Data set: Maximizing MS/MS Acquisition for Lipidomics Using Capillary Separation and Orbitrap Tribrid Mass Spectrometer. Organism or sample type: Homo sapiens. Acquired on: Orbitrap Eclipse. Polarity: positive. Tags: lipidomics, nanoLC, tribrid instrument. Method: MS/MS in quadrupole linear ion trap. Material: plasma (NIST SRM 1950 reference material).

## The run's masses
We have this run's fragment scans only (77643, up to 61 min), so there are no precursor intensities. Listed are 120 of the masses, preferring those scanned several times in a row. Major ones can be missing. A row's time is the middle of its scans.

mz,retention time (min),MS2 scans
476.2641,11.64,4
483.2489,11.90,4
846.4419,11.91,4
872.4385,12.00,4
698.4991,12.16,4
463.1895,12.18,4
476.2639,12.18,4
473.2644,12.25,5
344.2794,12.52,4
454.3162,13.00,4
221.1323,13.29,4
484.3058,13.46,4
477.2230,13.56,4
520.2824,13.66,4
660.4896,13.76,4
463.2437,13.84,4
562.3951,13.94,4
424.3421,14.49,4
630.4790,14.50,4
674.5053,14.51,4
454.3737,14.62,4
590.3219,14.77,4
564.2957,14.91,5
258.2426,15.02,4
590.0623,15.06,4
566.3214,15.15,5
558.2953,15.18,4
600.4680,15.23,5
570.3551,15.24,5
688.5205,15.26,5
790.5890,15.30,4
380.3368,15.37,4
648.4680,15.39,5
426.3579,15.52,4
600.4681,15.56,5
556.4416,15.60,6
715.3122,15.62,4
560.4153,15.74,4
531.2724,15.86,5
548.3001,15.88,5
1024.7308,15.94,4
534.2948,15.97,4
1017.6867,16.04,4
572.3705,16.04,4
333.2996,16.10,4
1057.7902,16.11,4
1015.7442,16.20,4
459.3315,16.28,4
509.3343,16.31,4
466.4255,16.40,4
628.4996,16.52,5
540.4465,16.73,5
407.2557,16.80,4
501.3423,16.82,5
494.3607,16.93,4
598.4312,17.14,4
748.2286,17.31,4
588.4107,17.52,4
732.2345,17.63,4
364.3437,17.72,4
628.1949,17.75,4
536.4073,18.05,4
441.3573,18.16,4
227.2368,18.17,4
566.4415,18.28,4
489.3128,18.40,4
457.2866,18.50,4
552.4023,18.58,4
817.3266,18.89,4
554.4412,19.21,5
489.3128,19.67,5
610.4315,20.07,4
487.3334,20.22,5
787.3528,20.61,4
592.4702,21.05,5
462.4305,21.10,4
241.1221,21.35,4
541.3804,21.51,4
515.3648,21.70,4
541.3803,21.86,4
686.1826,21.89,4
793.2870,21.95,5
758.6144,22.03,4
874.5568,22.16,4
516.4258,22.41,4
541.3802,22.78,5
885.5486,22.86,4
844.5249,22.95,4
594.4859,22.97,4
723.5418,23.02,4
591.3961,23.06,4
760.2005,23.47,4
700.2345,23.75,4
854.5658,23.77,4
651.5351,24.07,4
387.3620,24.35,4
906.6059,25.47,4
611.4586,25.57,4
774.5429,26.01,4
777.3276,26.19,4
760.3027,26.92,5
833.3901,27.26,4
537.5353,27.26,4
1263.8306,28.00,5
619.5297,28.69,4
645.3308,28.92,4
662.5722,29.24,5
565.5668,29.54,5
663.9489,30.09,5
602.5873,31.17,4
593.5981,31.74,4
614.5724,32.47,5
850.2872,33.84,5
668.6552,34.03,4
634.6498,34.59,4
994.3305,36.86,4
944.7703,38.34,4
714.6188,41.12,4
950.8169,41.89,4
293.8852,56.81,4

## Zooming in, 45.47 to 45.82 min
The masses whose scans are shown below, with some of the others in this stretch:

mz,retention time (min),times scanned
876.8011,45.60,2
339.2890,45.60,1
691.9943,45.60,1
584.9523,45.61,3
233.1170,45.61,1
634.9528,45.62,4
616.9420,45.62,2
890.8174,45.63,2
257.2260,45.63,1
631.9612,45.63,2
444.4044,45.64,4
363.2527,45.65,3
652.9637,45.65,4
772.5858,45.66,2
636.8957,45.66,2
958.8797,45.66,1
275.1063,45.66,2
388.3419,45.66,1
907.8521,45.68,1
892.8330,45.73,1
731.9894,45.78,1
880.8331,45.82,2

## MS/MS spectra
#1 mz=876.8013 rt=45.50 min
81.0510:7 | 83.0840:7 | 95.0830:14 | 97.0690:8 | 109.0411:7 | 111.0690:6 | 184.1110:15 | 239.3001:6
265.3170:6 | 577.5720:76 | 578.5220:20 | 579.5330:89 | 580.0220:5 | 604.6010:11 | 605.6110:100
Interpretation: Ion formula C55H106NO6+; adduct and structure open. Class: Glycerolipids.
Assigned peaks:
184.1110: C13H14N+
579.5330: C37H71O4+
604.6010: C40H78NO2+

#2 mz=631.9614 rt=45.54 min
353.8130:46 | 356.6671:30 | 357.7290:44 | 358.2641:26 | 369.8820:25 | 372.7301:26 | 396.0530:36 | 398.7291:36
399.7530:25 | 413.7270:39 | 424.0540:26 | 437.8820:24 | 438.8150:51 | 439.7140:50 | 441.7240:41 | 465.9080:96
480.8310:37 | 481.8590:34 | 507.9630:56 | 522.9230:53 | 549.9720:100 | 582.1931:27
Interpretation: Reads as inorganic or metal-containing ion.

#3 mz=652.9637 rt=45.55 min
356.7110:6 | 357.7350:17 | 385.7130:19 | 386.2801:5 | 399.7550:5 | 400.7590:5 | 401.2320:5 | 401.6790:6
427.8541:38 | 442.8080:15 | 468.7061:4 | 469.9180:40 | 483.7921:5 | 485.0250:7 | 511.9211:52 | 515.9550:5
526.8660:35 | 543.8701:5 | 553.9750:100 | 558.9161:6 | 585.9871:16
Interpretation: Reads as inorganic or metal-containing ion.

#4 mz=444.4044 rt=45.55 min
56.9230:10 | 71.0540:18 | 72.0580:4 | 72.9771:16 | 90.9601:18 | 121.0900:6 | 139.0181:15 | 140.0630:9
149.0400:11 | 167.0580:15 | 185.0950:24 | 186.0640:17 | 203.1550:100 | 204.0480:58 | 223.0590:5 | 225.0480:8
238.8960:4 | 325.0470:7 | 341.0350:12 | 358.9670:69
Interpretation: Tentative composition C26H54NO4+. Much of the strong signal is not assigned to this ion.

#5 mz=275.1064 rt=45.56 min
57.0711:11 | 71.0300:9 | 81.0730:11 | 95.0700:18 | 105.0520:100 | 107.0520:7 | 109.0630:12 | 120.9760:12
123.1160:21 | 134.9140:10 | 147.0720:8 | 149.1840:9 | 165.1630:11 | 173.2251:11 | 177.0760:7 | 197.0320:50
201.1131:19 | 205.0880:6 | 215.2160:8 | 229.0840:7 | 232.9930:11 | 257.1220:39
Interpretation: No formula scored well. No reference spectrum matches.

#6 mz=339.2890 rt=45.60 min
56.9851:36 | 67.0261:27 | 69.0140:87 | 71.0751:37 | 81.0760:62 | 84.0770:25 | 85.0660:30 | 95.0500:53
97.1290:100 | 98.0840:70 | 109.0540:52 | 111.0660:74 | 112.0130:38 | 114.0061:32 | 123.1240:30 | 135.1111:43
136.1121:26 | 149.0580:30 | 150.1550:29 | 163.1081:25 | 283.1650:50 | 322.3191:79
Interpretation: No formula scored well. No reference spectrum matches.

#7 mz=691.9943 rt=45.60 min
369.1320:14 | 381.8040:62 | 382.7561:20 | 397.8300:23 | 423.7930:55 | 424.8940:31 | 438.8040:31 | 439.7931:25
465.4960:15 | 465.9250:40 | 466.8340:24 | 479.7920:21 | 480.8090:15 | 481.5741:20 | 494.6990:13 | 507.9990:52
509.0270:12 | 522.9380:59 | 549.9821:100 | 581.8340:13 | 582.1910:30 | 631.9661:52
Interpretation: Reads as inorganic or metal-containing ion.

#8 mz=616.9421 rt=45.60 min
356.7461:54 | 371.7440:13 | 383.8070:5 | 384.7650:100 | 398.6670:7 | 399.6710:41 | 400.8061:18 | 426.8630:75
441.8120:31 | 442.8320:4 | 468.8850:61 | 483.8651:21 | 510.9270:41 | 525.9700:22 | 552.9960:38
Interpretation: Reads as inorganic or metal-containing ion.

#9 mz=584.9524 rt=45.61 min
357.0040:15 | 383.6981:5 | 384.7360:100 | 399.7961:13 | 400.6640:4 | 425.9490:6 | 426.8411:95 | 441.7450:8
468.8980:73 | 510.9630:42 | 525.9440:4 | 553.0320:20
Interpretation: Reads as inorganic or metal-containing ion.

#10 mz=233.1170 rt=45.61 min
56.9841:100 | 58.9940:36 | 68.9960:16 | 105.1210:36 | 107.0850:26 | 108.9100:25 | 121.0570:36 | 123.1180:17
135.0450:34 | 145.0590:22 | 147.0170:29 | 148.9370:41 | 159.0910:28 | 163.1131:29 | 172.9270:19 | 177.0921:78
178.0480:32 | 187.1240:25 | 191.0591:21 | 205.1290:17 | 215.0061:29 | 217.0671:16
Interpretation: Tentative composition C14H17O3+. The call may need more than this one scan. Much of the strong signal is not assigned to this ion.

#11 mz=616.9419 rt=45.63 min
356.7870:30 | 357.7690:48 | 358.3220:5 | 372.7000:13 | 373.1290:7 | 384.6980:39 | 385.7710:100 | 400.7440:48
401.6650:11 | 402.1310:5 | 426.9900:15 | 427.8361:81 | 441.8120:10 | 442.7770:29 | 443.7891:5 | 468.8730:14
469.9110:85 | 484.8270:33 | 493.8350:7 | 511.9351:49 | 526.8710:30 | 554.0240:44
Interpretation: Reads as inorganic or metal-containing ion.

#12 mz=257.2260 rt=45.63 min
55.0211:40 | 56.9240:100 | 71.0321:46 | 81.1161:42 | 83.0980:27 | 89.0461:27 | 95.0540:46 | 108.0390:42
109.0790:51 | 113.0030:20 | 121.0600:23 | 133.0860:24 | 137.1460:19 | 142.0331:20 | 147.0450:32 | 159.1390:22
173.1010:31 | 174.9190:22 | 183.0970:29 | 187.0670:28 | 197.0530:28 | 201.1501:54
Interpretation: No formula scored well. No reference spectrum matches.

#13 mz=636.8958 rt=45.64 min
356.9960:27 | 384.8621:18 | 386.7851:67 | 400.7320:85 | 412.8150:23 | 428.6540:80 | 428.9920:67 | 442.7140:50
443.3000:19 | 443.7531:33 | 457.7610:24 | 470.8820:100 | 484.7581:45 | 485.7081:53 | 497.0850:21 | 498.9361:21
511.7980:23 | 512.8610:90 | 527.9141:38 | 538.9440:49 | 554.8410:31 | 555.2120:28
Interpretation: Reads as inorganic or metal-containing ion.

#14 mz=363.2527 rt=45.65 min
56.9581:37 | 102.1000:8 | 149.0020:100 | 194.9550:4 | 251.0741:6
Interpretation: Ion formula C22H35O4+; adduct and structure open. This scan alone may not settle the call. Much of the strong signal is not assigned to this ion.

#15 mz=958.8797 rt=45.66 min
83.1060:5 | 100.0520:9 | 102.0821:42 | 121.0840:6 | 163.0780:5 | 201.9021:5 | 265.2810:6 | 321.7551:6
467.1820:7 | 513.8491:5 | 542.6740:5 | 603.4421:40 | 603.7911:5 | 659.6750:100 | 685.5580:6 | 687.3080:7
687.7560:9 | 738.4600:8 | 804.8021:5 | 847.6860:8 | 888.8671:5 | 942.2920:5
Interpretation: Tentative composition C61H116NO6+.

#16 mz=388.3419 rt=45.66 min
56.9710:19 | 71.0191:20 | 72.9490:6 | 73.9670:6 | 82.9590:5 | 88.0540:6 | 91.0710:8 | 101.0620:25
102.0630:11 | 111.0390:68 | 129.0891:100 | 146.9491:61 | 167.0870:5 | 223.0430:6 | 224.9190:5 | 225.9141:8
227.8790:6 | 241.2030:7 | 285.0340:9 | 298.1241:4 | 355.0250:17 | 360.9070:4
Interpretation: Tentative composition C22H46NO4+. Much of the strong signal is not assigned to this ion.

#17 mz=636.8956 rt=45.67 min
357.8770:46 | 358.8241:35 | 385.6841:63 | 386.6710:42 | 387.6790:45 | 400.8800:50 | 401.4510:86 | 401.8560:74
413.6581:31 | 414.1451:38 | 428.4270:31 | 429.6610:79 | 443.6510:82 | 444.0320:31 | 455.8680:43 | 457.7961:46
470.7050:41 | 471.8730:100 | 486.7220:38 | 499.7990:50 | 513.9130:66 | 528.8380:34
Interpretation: Reads as inorganic or metal-containing ion.

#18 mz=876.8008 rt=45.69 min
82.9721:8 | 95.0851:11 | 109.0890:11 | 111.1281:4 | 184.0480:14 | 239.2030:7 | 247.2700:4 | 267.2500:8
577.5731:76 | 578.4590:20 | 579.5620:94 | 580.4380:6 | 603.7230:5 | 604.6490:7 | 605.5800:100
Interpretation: Tentative composition C55H106NO6+. This scan alone may not settle the call.

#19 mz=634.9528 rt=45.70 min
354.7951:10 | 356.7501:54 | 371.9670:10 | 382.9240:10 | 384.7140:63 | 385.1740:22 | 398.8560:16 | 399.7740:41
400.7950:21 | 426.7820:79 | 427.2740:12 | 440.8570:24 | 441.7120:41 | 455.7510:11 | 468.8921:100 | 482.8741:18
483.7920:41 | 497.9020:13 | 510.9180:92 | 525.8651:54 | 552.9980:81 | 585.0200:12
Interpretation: Reads as inorganic or metal-containing ion.

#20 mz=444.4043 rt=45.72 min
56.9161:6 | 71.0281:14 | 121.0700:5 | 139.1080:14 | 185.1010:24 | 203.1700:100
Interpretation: Tentative composition C26H54NO4+. Much of the strong signal is not assigned to this ion.

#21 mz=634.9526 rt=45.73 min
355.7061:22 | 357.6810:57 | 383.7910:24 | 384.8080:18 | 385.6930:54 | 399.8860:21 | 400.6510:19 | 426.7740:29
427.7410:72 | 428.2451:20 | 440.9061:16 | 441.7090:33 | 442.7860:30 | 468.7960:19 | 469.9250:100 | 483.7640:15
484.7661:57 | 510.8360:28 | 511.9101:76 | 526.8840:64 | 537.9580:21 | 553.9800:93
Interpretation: Reads as inorganic or metal-containing ion.

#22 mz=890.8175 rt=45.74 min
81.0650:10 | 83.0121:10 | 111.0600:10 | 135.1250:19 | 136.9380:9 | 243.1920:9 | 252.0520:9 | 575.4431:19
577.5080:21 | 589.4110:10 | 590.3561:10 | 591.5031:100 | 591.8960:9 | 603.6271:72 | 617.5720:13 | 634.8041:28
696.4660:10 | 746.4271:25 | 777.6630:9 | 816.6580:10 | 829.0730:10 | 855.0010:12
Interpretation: Tentative composition C56H108NO6+.

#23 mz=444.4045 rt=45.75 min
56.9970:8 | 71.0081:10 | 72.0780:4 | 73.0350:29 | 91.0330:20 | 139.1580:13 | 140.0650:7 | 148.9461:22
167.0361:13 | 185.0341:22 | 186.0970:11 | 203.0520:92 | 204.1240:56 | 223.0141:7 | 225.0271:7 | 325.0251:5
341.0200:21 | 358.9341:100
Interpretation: Tentative composition C26H54NO4+. Much of the strong signal is not assigned to this ion.

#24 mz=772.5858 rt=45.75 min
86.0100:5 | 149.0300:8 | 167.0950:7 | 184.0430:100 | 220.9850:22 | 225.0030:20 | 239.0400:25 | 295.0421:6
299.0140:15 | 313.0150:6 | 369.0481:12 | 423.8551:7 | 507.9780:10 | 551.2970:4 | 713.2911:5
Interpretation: Tentative composition C43H83NO8P+. Class: Glycerophospholipids.

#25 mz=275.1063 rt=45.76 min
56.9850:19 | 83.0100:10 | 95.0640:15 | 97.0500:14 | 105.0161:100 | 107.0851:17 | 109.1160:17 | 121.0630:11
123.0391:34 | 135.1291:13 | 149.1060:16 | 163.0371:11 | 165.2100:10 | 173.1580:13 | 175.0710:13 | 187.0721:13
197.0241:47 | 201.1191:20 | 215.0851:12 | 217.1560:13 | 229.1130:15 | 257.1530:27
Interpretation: Neutral losses: C2H4O2 to 215.0851. No formula scored well. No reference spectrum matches.

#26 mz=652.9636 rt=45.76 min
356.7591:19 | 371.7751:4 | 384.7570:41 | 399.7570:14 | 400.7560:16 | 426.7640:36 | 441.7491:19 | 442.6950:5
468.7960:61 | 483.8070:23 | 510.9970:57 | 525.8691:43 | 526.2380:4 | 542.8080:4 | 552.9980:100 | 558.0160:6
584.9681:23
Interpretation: Reads as inorganic or metal-containing ion.

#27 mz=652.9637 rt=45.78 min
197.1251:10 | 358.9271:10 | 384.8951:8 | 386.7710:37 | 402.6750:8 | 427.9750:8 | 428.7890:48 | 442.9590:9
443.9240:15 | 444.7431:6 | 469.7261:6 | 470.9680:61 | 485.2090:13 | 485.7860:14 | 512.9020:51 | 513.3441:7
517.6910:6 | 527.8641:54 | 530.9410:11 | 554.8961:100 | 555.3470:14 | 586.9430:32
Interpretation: Reads as inorganic or metal-containing ion.

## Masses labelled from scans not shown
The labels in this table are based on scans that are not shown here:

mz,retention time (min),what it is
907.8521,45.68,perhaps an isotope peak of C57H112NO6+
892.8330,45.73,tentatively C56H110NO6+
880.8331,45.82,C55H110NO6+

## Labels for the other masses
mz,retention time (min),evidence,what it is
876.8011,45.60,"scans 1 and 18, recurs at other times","C55H106NO6+ (perhaps background, or a peak's tail)"
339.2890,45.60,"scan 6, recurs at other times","unassigned (perhaps background, or a peak's tail)"
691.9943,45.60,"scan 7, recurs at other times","probably an inorganic or metal-containing ion (perhaps background, or a peak's tail)"
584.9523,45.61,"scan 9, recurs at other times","probably an inorganic or metal-containing ion (perhaps background, or a peak's tail)"
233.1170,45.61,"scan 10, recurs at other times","tentatively C14H17O3+ (the spectrum may be mixed) (perhaps background, or a peak's tail)"
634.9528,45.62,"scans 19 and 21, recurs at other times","probably an inorganic or metal-containing ion (perhaps background, or a peak's tail)"
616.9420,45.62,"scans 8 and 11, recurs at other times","probably an inorganic or metal-containing ion (perhaps background, or a peak's tail)"
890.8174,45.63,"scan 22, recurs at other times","tentatively C56H108NO6+ (perhaps background, or a peak's tail)"
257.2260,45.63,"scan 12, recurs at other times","unassigned (perhaps background, or a peak's tail)"
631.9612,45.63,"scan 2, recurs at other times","probably an inorganic or metal-containing ion (perhaps background, or a peak's tail)"
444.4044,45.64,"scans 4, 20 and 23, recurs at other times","tentatively C26H54NO4+ (the spectrum may be mixed) (perhaps background, or a peak's tail)"
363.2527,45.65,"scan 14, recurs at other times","probably C22H35O4+ (the spectrum may be mixed) (perhaps background, or a peak's tail)"
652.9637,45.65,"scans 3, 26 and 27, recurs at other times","probably an inorganic or metal-containing ion (perhaps background, or a peak's tail)"
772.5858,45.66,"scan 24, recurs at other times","tentatively C43H83NO8P+ (perhaps background, or a peak's tail)"
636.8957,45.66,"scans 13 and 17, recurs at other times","probably an inorganic or metal-containing ion (perhaps background, or a peak's tail)"
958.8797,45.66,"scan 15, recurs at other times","tentatively C61H116NO6+ (perhaps background, or a peak's tail)"
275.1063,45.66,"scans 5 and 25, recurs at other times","unassigned (perhaps background, or a peak's tail)"
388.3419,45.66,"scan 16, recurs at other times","tentatively C22H46NO4+ (the spectrum may be mixed) (perhaps background, or a peak's tail)"
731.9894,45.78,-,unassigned